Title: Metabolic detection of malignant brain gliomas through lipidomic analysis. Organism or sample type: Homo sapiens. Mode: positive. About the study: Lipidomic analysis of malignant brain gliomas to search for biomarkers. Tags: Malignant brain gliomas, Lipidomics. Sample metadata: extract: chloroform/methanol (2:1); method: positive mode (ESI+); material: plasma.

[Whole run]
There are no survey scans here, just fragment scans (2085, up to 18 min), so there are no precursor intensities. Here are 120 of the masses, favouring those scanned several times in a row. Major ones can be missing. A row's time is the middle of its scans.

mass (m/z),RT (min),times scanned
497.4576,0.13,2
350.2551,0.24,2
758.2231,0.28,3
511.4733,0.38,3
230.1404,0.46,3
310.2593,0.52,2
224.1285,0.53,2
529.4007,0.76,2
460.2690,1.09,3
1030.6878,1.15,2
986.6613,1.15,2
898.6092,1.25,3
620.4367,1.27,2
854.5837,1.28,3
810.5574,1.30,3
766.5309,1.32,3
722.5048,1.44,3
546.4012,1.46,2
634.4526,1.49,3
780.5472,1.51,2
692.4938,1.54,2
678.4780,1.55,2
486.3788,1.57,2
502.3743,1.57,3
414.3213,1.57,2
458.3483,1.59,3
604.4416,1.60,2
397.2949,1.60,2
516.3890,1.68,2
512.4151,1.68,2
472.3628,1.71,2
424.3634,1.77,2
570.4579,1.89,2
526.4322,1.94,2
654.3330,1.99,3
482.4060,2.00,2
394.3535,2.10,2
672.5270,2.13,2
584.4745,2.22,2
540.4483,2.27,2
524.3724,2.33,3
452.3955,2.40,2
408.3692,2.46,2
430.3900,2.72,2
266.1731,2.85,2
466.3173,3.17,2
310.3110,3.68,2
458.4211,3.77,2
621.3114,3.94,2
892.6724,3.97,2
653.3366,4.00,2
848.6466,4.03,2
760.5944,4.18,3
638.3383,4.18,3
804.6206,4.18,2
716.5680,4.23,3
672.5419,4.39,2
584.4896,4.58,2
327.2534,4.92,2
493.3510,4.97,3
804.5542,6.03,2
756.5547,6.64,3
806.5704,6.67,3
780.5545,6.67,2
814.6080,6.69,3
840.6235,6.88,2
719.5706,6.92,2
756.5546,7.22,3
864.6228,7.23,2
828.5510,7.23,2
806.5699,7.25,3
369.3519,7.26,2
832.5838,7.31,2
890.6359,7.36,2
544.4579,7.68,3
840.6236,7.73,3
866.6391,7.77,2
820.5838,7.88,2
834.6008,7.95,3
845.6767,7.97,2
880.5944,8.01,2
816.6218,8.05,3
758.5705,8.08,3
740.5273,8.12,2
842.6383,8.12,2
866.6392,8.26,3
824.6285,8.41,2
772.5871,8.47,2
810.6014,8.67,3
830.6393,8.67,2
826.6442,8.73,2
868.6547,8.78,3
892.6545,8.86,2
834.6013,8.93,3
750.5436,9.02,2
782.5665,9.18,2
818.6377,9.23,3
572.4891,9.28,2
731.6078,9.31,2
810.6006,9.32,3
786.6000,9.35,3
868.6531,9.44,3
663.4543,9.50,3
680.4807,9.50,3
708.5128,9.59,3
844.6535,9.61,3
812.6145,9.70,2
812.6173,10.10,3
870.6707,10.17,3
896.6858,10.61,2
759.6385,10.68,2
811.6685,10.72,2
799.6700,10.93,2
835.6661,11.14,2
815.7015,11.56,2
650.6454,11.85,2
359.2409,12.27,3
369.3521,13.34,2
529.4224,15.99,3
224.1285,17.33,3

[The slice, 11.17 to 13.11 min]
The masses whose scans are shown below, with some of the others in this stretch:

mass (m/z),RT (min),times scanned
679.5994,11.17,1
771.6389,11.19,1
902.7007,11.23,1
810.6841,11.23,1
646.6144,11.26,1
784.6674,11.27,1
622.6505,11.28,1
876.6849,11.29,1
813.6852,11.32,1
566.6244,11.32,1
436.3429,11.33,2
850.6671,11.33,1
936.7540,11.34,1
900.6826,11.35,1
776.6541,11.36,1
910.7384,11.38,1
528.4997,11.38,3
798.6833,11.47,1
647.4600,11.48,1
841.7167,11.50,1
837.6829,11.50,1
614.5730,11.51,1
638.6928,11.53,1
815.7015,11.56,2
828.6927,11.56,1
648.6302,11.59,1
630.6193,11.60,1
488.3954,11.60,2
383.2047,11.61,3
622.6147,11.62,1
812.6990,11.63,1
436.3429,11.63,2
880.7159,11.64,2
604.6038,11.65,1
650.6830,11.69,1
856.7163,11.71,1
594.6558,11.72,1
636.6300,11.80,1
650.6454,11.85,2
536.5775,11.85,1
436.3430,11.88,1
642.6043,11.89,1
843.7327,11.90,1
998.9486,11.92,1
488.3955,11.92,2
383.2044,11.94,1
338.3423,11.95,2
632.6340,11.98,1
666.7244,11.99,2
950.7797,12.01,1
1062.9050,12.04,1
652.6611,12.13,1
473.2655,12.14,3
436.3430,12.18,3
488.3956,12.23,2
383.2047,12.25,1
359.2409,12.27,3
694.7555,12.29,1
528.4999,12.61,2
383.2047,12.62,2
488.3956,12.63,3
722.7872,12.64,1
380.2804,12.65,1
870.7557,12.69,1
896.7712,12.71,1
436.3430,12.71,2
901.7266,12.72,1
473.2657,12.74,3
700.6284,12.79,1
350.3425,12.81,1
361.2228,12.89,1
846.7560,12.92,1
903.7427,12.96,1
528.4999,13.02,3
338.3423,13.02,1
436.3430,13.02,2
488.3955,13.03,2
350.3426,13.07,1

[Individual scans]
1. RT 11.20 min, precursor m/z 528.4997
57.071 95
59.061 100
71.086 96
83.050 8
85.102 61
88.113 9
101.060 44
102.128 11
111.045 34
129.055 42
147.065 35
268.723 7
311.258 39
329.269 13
C32H66NO4+; most likely C32H62O4 as [M+NH4]+. No structure assigned.
Peaks: m/z 57.071 C4H9+; m/z 71.086 C5H11+; m/z 83.050 C5H7O+; m/z 85.102 C6H13+; m/z 101.060 C5H9O2+; m/z 111.045 C6H7O2+; m/z 129.055 C6H9O3+; m/z 147.065 C6H11O4+; m/z 329.269 C19H37O4+ (loss of C13H29N)
Possible structures for C32H62O4 [M+NH4]+ (probability): bis(11-methyldodecyl) hexanedioate, CC(C)CCCCCCCCCCOC(=O)CCCCC(=O)OCCCCCCCCCCC(C)C, p=0.16; ditridecyl hexanedioate, CCCCCCCCCCCCCOC(=O)CCCCC(=O)OCCCCCCCCCCCCC, p=0.12; not listed, p=0.72

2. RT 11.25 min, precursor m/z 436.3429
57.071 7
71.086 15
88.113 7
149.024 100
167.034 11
C26H46NO4+; most likely C26H42O4 as [M+NH4]+. No structure assigned.
Peaks: m/z 57.071 C4H9+; m/z 71.086 C5H11+; m/z 149.024 C8H5O3+; m/z 167.034 C8H7O4+
Possible structures for C26H42O4 [M+NH4]+ (probability): Dinonyl phthalate, CCCCCCCCCOC(=O)c1ccccc1C(=O)OCCCCCCCCC, p=0.11; Octyl decyl phthalate, CCCCCCCCCCOC(=O)c1ccccc1C(=O)OCCCCCCCC, p=0.05; 1-O-heptyl 2-O-undecyl benzene-1,2-dicarboxylate, CCCCCCCCCCCOC(=O)c1ccccc1C(=O)OCCCCCCC, p=0.04; bis(2-ethylheptyl) benzene-1,2-dicarboxylate, CCCCCC(CC)COC(=O)c1ccccc1C(=O)OCC(CC)CCCCC, p=0.03; not listed, p=0.77

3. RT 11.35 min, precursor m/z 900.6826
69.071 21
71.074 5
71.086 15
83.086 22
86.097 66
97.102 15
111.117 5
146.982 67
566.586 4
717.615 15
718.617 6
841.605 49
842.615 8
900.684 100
Ion formula probably C54H95NO7P+. This scan alone may not settle the call.
Peaks: m/z 69.071 C5H9+; m/z 71.086 C5H11+; m/z 83.086 C6H11+; m/z 86.097 C5H12N+; m/z 97.102 C7H13+; m/z 111.117 C8H15+; m/z 900.684 C54H95NO7P+ precursor

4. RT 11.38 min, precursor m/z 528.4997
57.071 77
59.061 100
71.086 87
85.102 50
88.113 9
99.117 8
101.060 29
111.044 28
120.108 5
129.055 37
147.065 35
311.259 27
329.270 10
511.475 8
C32H66NO4+; most likely C32H62O4 as [M+NH4]+. No structure assigned. Likely class: Fatty Acyls.
Peaks: m/z 57.071 C4H9+; m/z 71.086 C5H11+; m/z 85.102 C6H13+; m/z 99.117 C7H15+; m/z 101.060 C5H9O2+; m/z 111.044 C6H7O2+; m/z 129.055 C6H9O3+; m/z 147.065 C6H11O4+; m/z 329.270 C19H37O4+ (loss of C13H29N); m/z 511.475 C32H63O4+ (loss of NH3)
Possible structures for C32H62O4 [M+NH4]+ (probability): bis(11-methyldodecyl) hexanedioate, CC(C)CCCCCCCCCCOC(=O)CCCCC(=O)OCCCCCCCCCCC(C)C, p=0.16; ditridecyl hexanedioate, CCCCCCCCCCCCCOC(=O)CCCCC(=O)OCCCCCCCCCCCCC, p=0.12; not listed, p=0.72

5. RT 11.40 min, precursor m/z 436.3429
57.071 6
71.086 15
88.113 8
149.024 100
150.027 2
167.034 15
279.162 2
C26H46NO4+; most likely C26H42O4 as [M+NH4]+. No structure assigned.
Peaks: m/z 57.071 C4H9+; m/z 71.086 C5H11+; m/z 149.024 C8H5O3+; m/z 167.034 C8H7O4+
Possible structures for C26H42O4 [M+NH4]+ (probability): Dinonyl phthalate, CCCCCCCCCOC(=O)c1ccccc1C(=O)OCCCCCCCCC, p=0.11; Octyl decyl phthalate, CCCCCCCCCCOC(=O)c1ccccc1C(=O)OCCCCCCCC, p=0.05; 1-O-heptyl 2-O-undecyl benzene-1,2-dicarboxylate, CCCCCCCCCCCOC(=O)c1ccccc1C(=O)OCCCCCCC, p=0.04; bis(2-ethylheptyl) benzene-1,2-dicarboxylate, CCCCCC(CC)COC(=O)c1ccccc1C(=O)OCC(CC)CCCCC, p=0.03; not listed, p=0.77

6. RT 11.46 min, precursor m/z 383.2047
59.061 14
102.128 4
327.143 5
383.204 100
Ion formula probably C18H32NaO7+. This scan alone may not settle the call.

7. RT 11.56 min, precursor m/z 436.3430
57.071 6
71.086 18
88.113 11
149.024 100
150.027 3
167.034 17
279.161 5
C26H46NO4+; most likely C26H42O4 as [M+NH4]+. No structure assigned.
Peaks: m/z 57.071 C4H9+; m/z 71.086 C5H11+; m/z 149.024 C8H5O3+; m/z 167.034 C8H7O4+; m/z 279.161 C16H23O4+ (loss of C10H23N)
Possible structures for C26H42O4 [M+NH4]+ (probability): Dinonyl phthalate, CCCCCCCCCOC(=O)c1ccccc1C(=O)OCCCCCCCCC, p=0.11; Octyl decyl phthalate, CCCCCCCCCCOC(=O)c1ccccc1C(=O)OCCCCCCCC, p=0.05; 1-O-heptyl 2-O-undecyl benzene-1,2-dicarboxylate, CCCCCCCCCCCOC(=O)c1ccccc1C(=O)OCCCCCCC, p=0.04; bis(2-ethylheptyl) benzene-1,2-dicarboxylate, CCCCCC(CC)COC(=O)c1ccccc1C(=O)OCC(CC)CCCCC, p=0.03; not listed, p=0.77

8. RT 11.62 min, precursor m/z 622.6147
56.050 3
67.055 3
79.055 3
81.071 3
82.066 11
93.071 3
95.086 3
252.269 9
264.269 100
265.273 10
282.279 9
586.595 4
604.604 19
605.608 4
ceramide; Cer 18:1;O2/22:0; C40H79NO3; [M+H]+.
Peaks: m/z 82.066 C5H8N+; m/z 252.269 C17H34N+; m/z 604.604 C40H78NO2+ (loss of H2O)

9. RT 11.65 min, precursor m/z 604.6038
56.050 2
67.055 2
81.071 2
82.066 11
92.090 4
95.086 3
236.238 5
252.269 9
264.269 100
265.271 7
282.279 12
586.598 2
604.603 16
Comes out with scan 8, and together they fit one molecule, C40H79NO3, as [M+H]+ there and [M+H-H2O]+ here. The ion is then C40H78NO2+.

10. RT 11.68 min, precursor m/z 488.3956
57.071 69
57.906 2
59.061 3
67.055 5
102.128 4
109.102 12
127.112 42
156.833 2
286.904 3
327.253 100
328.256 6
Ion formula probably C27H54NO6+.
Peaks: m/z 57.071 C4H9+; m/z 67.055 C5H7+; m/z 109.102 C8H13+; m/z 127.112 C8H15O+

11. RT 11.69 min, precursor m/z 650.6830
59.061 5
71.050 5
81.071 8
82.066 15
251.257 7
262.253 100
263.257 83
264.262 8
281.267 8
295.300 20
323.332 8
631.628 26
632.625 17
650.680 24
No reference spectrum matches. Formula: undetermined. Low-mass fragments fit 82.066 C5H8N+, 81.071 C6H9+, 71.050 C4H7O+, 59.061 C2H7N2+.

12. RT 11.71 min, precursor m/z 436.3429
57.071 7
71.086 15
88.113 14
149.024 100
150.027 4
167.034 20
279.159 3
C26H46NO4+; most likely C26H42O4 as [M+NH4]+. No structure assigned.
Peaks: m/z 57.071 C4H9+; m/z 71.086 C5H11+; m/z 149.024 C8H5O3+; m/z 167.034 C8H7O4+
Possible structures for C26H42O4 [M+NH4]+ (probability): Dinonyl phthalate, CCCCCCCCCOC(=O)c1ccccc1C(=O)OCCCCCCCCC, p=0.11; Octyl decyl phthalate, CCCCCCCCCCOC(=O)c1ccccc1C(=O)OCCCCCCCC, p=0.05; 1-O-heptyl 2-O-undecyl benzene-1,2-dicarboxylate, CCCCCCCCCCCOC(=O)c1ccccc1C(=O)OCCCCCCC, p=0.04; bis(2-ethylheptyl) benzene-1,2-dicarboxylate, CCCCCC(CC)COC(=O)c1ccccc1C(=O)OCC(CC)CCCCC, p=0.03; not listed, p=0.77

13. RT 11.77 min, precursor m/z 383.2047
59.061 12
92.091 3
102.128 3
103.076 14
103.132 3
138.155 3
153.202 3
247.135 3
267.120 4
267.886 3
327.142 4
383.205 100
The ion is C18H32NaO7+. This ion alone may not settle the call.

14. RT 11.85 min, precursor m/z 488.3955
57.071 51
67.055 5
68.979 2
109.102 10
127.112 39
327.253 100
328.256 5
Ion formula probably C27H54NO6+.

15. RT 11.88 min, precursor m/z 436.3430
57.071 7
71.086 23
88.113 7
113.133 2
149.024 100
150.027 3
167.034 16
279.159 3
C26H46NO4+; most likely C26H42O4 as [M+NH4]+. No structure assigned. Likely class: Benzene and substituted derivatives.
Peaks: m/z 57.071 C4H9+; m/z 71.086 C5H11+; m/z 149.024 C8H5O3+; m/z 167.034 C8H7O4+
Possible structures for C26H42O4 [M+NH4]+ (probability): Dinonyl phthalate, CCCCCCCCCOC(=O)c1ccccc1C(=O)OCCCCCCCCC, p=0.11; Octyl decyl phthalate, CCCCCCCCCCOC(=O)c1ccccc1C(=O)OCCCCCCCC, p=0.05; 1-O-heptyl 2-O-undecyl benzene-1,2-dicarboxylate, CCCCCCCCCCCOC(=O)c1ccccc1C(=O)OCCCCCCC, p=0.04; bis(2-ethylheptyl) benzene-1,2-dicarboxylate, CCCCCC(CC)COC(=O)c1ccccc1C(=O)OCC(CC)CCCCC, p=0.03; not listed, p=0.77

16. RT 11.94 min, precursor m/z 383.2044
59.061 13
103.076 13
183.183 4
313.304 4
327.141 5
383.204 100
Ion formula probably C18H32NaO7+. This scan alone may not settle the call.

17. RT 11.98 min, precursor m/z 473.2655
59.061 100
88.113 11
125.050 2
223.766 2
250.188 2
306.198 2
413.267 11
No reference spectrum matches. Formula: undetermined. Low-mass fragments fit 88.113 C5H14N+, 59.061 C2H7N2+.

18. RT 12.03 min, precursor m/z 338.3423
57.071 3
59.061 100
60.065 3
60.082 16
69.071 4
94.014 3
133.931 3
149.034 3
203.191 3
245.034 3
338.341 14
Ion formula probably C22H44NO+. This spectrum alone may not be enough to confirm it. Some main peaks are unassigned, so the spectrum may be mixed.

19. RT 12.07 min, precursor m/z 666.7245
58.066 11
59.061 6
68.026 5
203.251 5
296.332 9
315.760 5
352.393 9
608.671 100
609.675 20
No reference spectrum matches. Formula: undetermined. Low-mass fragments fit 59.061 C2H7N2+, 58.066 C3H8N+.

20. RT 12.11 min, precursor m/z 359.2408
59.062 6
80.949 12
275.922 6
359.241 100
The ion is C17H36NaO6+. This ion alone may not settle the call.

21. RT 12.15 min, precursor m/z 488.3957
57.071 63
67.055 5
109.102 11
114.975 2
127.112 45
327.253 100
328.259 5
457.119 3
Ion formula probably C27H54NO6+.
Peaks: m/z 57.071 C4H9+; m/z 67.055 C5H7+; m/z 109.102 C8H13+; m/z 127.112 C8H15O+

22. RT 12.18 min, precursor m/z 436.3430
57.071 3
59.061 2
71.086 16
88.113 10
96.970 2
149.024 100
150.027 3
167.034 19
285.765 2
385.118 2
C26H46NO4+; most likely C26H42O4 as [M+NH4]+. No structure assigned.
Peaks: m/z 71.086 C5H11+; m/z 149.024 C8H5O3+; m/z 167.034 C8H7O4+
Possible structures for C26H42O4 [M+NH4]+ (probability): Dinonyl phthalate, CCCCCCCCCOC(=O)c1ccccc1C(=O)OCCCCCCCCC, p=0.11; Octyl decyl phthalate, CCCCCCCCCCOC(=O)c1ccccc1C(=O)OCCCCCCCC, p=0.05; 1-O-heptyl 2-O-undecyl benzene-1,2-dicarboxylate, CCCCCCCCCCCOC(=O)c1ccccc1C(=O)OCCCCCCC, p=0.04; bis(2-ethylheptyl) benzene-1,2-dicarboxylate, CCCCCC(CC)COC(=O)c1ccccc1C(=O)OCC(CC)CCCCC, p=0.03; not listed, p=0.77

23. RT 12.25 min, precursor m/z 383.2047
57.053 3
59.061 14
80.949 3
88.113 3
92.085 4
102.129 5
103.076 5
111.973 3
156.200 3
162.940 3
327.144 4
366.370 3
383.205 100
The ion is C18H32NaO7+. This ion alone may not settle the call.

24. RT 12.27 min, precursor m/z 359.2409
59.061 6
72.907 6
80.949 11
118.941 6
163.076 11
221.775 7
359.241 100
The ion is C17H36NaO6+. This ion alone may not settle the call.

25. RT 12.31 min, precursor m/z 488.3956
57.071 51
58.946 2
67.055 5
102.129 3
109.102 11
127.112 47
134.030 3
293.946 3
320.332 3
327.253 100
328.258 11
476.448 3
Ion formula probably C27H54NO6+.

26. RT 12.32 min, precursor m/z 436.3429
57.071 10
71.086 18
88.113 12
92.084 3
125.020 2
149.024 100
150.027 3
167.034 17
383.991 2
C26H46NO4+; most likely C26H42O4 as [M+NH4]+. No structure assigned.
Peaks: m/z 57.071 C4H9+; m/z 71.086 C5H11+; m/z 149.024 C8H5O3+; m/z 167.034 C8H7O4+
Possible structures for C26H42O4 [M+NH4]+ (probability): Dinonyl phthalate, CCCCCCCCCOC(=O)c1ccccc1C(=O)OCCCCCCCCC, p=0.11; Octyl decyl phthalate, CCCCCCCCCCOC(=O)c1ccccc1C(=O)OCCCCCCCC, p=0.05; 1-O-heptyl 2-O-undecyl benzene-1,2-dicarboxylate, CCCCCCCCCCCOC(=O)c1ccccc1C(=O)OCCCCCCC, p=0.04; bis(2-ethylheptyl) benzene-1,2-dicarboxylate, CCCCCC(CC)COC(=O)c1ccccc1C(=O)OCC(CC)CCCCC, p=0.03; not listed, p=0.77

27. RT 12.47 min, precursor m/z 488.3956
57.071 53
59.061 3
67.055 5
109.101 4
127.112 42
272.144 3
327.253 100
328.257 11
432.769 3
Ion formula probably C27H54NO6+.

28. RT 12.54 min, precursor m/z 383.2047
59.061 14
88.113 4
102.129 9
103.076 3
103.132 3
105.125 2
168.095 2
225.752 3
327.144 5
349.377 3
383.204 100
The ion is C18H32NaO7+. This ion alone may not settle the call.

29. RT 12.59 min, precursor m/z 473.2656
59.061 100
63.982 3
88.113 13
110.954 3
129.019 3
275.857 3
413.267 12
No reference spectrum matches. Ranked ion formulas (unconfirmed): C26H37N2O6+ 0.58. Assuming C26H37N2O6+: assigned product ions: 88.113 C5H14N+, 59.061 C2H7N2+.

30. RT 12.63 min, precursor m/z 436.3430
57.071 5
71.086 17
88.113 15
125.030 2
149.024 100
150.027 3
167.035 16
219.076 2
C26H46NO4+; most likely C26H42O4 as [M+NH4]+. No structure assigned.
Peaks: m/z 57.071 C4H9+; m/z 71.086 C5H11+; m/z 149.024 C8H5O3+; m/z 167.035 C8H7O4+
Possible structures for C26H42O4 [M+NH4]+ (probability): Dinonyl phthalate, CCCCCCCCCOC(=O)c1ccccc1C(=O)OCCCCCCCCC, p=0.11; Octyl decyl phthalate, CCCCCCCCCCOC(=O)c1ccccc1C(=O)OCCCCCCCC, p=0.05; 1-O-heptyl 2-O-undecyl benzene-1,2-dicarboxylate, CCCCCCCCCCCOC(=O)c1ccccc1C(=O)OCCCCCCC, p=0.04; bis(2-ethylheptyl) benzene-1,2-dicarboxylate, CCCCCC(CC)COC(=O)c1ccccc1C(=O)OCC(CC)CCCCC, p=0.03; not listed, p=0.77

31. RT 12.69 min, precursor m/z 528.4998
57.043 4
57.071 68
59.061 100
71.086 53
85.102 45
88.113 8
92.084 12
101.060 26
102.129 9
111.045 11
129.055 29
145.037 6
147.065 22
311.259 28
C32H66NO4+; most likely C32H62O4 as [M+NH4]+. No structure assigned. Likely class: Fatty Acyls.
Peaks: m/z 57.071 C4H9+; m/z 71.086 C5H11+; m/z 85.102 C6H13+; m/z 101.060 C5H9O2+; m/z 111.045 C6H7O2+; m/z 129.055 C6H9O3+; m/z 147.065 C6H11O4+
Possible structures for C32H62O4 [M+NH4]+ (probability): bis(11-methyldodecyl) hexanedioate, CC(C)CCCCCCCCCCOC(=O)CCCCC(=O)OCCCCCCCCCCC(C)C, p=0.16; ditridecyl hexanedioate, CCCCCCCCCCCCCOC(=O)CCCCC(=O)OCCCCCCCCCCCCC, p=0.12; not listed, p=0.72

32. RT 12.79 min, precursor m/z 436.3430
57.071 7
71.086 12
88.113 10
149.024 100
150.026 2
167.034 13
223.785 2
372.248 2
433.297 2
C26H46NO4+; most likely C26H42O4 as [M+NH4]+. No structure assigned. Likely class: Benzene and substituted derivatives.
Peaks: m/z 57.071 C4H9+; m/z 71.086 C5H11+; m/z 149.024 C8H5O3+; m/z 167.034 C8H7O4+
Possible structures for C26H42O4 [M+NH4]+ (probability): Dinonyl phthalate, CCCCCCCCCOC(=O)c1ccccc1C(=O)OCCCCCCCCC, p=0.11; Octyl decyl phthalate, CCCCCCCCCCOC(=O)c1ccccc1C(=O)OCCCCCCCC, p=0.05; 1-O-heptyl 2-O-undecyl benzene-1,2-dicarboxylate, CCCCCCCCCCCOC(=O)c1ccccc1C(=O)OCCCCCCC, p=0.04; bis(2-ethylheptyl) benzene-1,2-dicarboxylate, CCCCCC(CC)COC(=O)c1ccccc1C(=O)OCC(CC)CCCCC, p=0.03; not listed, p=0.77

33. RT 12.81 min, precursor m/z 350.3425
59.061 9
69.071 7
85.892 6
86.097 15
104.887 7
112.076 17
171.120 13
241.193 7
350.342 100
C23H44NO+; most likely C23H43NO as [M+H]+. No structure assigned.

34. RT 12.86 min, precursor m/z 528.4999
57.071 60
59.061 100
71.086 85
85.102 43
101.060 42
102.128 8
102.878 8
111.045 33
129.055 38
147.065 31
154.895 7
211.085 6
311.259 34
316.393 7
C32H66NO4+; most likely C32H62O4 as [M+NH4]+. No structure assigned. Likely class: Fatty Acyls.
Peaks: m/z 57.071 C4H9+; m/z 71.086 C5H11+; m/z 85.102 C6H13+; m/z 101.060 C5H9O2+; m/z 111.045 C6H7O2+; m/z 129.055 C6H9O3+; m/z 147.065 C6H11O4+
Possible structures for C32H62O4 [M+NH4]+ (probability): bis(11-methyldodecyl) hexanedioate, CC(C)CCCCCCCCCCOC(=O)CCCCC(=O)OCCCCCCCCCCC(C)C, p=0.16; ditridecyl hexanedioate, CCCCCCCCCCCCCOC(=O)CCCCC(=O)OCCCCCCCCCCCCC, p=0.12; not listed, p=0.72

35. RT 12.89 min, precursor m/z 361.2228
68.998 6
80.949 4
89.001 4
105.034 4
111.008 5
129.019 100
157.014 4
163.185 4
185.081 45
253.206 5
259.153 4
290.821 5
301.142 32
[M+H]+ of C18H32O7, probably Tributyl citrate, CCCCOC(=O)CC(O)(CC(=O)OCCCC)C(=O)OCCCC.
Peaks: m/z 68.998 C3HO2+; m/z 105.034 C7H5O+; m/z 111.008 C5H3O3+; m/z 129.019 C5H5O4+; m/z 157.014 C6H5O5+; m/z 185.081 C9H13O4+ (loss of C9H20O3)
Possible structures for C18H32O7 [M+H]+ (probability): Tributyl citrate, CCCCOC(=O)CC(O)(CC(=O)OCCCC)C(=O)OCCCC, p=0.86; tris(2-methylpropyl) 2-hydroxypropane-1,2,3-tricarboxylate, CC(C)COC(=O)CC(O)(CC(=O)OCC(C)C)C(=O)OCC(C)C, p=0.04; not listed, p=0.10

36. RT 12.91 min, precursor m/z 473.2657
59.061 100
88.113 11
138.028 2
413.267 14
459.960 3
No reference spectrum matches. Ranked ion formulas (unconfirmed): C26H37N2O6+ 0.43. Low-mass fragments fit 88.113 C5H14N+, 59.061 C2H7N2+.

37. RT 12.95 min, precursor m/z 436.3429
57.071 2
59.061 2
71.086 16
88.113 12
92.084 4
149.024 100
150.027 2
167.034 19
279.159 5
C26H46NO4+; most likely C26H42O4 as [M+NH4]+. No structure assigned. Likely class: Benzene and substituted derivatives.
Peaks: m/z 71.086 C5H11+; m/z 149.024 C8H5O3+; m/z 167.034 C8H7O4+
Possible structures for C26H42O4 [M+NH4]+ (probability): Dinonyl phthalate, CCCCCCCCCOC(=O)c1ccccc1C(=O)OCCCCCCCCC, p=0.11; Octyl decyl phthalate, CCCCCCCCCCOC(=O)c1ccccc1C(=O)OCCCCCCCC, p=0.05; 1-O-heptyl 2-O-undecyl benzene-1,2-dicarboxylate, CCCCCCCCCCCOC(=O)c1ccccc1C(=O)OCCCCCCC, p=0.04; bis(2-ethylheptyl) benzene-1,2-dicarboxylate, CCCCCC(CC)COC(=O)c1ccccc1C(=O)OCC(CC)CCCCC, p=0.03; not listed, p=0.77

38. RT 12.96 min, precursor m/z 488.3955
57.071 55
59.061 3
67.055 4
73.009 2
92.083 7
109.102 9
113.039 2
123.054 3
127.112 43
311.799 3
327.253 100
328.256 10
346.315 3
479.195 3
Ion formula probably C27H54NO6+.
Peaks: m/z 57.071 C4H9+; m/z 109.102 C8H13+; m/z 127.112 C8H15O+; m/z 327.253 C19H35O4+ (loss of C8H19NO2)

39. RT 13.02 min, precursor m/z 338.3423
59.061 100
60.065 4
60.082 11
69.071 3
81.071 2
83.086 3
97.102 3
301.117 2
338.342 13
Ion formula probably C22H44NO+. This spectrum alone may not be enough to confirm it. Some main peaks are unassigned, so the spectrum may be mixed.

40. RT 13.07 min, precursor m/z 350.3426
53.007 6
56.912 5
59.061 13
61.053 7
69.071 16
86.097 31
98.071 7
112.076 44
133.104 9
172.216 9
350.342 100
C23H44NO+; most likely C23H43NO as [M+H]+. No structure assigned. Likely class: Piperidines.
Peaks: m/z 69.071 C5H9+; m/z 86.097 C5H12N+; m/z 112.076 C6H10NO+; m/z 350.342 C23H44NO+ precursor

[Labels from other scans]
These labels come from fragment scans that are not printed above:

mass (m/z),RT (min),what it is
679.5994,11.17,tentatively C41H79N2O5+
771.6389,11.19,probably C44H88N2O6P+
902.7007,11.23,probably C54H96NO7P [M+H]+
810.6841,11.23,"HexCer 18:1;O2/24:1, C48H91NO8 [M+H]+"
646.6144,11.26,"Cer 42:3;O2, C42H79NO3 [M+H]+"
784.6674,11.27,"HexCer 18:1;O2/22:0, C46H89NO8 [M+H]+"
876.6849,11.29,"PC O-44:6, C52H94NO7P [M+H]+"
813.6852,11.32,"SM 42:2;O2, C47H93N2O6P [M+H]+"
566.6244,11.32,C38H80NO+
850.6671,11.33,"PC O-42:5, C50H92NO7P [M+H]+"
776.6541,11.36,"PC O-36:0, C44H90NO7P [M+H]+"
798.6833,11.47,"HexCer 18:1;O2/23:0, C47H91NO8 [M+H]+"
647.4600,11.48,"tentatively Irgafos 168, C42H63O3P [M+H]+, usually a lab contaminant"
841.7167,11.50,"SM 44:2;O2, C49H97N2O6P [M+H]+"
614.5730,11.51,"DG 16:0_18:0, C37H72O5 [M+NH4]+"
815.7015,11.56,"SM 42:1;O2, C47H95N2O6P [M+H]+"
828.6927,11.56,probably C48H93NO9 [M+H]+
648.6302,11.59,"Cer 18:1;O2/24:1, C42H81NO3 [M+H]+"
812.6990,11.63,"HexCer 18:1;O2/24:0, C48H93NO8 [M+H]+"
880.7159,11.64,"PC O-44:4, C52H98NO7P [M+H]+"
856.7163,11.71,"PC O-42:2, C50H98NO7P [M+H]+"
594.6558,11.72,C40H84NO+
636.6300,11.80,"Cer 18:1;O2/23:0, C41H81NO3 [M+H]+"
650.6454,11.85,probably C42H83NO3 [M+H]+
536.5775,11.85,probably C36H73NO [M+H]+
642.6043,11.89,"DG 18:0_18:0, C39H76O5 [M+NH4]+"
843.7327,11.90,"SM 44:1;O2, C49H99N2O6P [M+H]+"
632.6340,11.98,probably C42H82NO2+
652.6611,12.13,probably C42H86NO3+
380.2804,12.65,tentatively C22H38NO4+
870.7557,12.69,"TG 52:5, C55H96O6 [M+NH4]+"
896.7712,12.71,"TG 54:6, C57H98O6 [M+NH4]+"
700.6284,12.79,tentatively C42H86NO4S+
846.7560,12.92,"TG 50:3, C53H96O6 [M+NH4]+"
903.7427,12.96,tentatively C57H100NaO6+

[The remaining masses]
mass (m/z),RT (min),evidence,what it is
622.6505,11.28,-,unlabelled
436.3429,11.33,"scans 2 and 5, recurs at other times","probably C26H42O4 [M+NH4]+ (perhaps background, or a peak's tail)"
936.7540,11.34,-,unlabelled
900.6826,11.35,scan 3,tentatively C54H95NO7P+
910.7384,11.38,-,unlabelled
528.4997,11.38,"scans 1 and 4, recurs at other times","probably C32H62O4 [M+NH4]+ (perhaps background, or a peak's tail)"
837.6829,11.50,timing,probably [M+Na]+ of the molecule that gives 815.7015 (SM 42:1;O2)
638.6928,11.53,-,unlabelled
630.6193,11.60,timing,probably [M+H-H2O]+ of the molecule that gives 648.6302 (Cer 18:1;O2/24:1)
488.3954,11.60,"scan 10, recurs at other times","tentatively C27H54NO6+ (perhaps background, or a peak's tail)"
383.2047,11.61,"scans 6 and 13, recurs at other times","tentatively C18H32NaO7+ (perhaps background, or a peak's tail)"
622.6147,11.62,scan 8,"Cer 18:1;O2/22:0, C40H79NO3 [M+H]+"
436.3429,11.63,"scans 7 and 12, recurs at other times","probably C26H42O4 [M+NH4]+ (perhaps background, or a peak's tail)"
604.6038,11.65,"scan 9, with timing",probably [M+H-H2O]+ of the molecule that gives 622.6147 (Cer 18:1;O2/22:0)
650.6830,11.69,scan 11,unlabelled
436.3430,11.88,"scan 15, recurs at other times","probably C26H42O4 [M+NH4]+ (perhaps background, or a peak's tail)"
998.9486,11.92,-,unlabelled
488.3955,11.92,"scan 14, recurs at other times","tentatively C27H54NO6+ (perhaps background, or a peak's tail)"
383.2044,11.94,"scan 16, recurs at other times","tentatively C18H32NaO7+ (perhaps background, or a peak's tail)"
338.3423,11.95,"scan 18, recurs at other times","tentatively C22H44NO+ (the spectrum may be mixed) (perhaps background, or a peak's tail)"
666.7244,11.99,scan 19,unlabelled
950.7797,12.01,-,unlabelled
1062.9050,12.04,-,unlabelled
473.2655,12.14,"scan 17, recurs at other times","unlabelled (perhaps background, or a peak's tail)"
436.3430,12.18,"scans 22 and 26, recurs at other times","probably C26H42O4 [M+NH4]+ (perhaps background, or a peak's tail)"
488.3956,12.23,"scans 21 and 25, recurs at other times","tentatively C27H54NO6+ (perhaps background, or a peak's tail)"
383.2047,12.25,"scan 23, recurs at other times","probably C18H32NaO7+ (perhaps background, or a peak's tail)"
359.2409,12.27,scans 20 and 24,probably C17H36NaO6+
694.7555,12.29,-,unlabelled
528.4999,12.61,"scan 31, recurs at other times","probably C32H62O4 [M+NH4]+ (perhaps background, or a peak's tail)"
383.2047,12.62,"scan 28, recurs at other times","probably C18H32NaO7+ (perhaps background, or a peak's tail)"
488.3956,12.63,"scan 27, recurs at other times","tentatively C27H54NO6+ (perhaps background, or a peak's tail)"
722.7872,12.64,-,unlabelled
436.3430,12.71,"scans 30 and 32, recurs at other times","probably C26H42O4 [M+NH4]+ (perhaps background, or a peak's tail)"
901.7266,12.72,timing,probably [M+Na]+ of the molecule that gives 896.7712 (TG 54:6)
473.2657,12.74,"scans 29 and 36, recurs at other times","unlabelled (perhaps background, or a peak's tail)"
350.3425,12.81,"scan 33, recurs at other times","probably C23H43NO [M+H]+ (perhaps background, or a peak's tail)"
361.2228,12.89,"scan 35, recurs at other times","likely Tributyl citrate, C18H32O7 [M+H]+, usually a lab contaminant (perhaps background, or a peak's tail)"
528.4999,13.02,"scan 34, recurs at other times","probably C32H62O4 [M+NH4]+ (perhaps background, or a peak's tail)"
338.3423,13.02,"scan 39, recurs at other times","tentatively C22H44NO+ (the spectrum may be mixed) (perhaps background, or a peak's tail)"
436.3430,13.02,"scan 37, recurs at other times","probably C26H42O4 [M+NH4]+ (perhaps background, or a peak's tail)"
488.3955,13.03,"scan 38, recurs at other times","tentatively C27H54NO6+ (perhaps background, or a peak's tail)"
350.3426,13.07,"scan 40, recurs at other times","probably C23H43NO [M+H]+ (perhaps background, or a peak's tail)"

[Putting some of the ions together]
- At 11.56 min, 2 masses probably come from one molecule, SM 42:1;O2 (C47H95N2O6P): 815.7015 [M+H]+ and 837.6829 [M+Na]+.
- At 11.59 min, 2 masses probably come from one molecule, Cer 18:1;O2/24:1 (C42H81NO3): 648.6302 [M+H]+ and 630.6193 [M+H-H2O]+.
- At 11.62 min, 2 masses probably come from one molecule, Cer 18:1;O2/22:0 (C40H79NO3): 622.6147 [M+H]+ and 604.6038 [M+H-H2O]+.
- At 12.71 min, 2 masses probably come from one molecule, TG 54:6 (C57H98O6): 896.7712 [M+NH4]+ and 901.7266 [M+Na]+.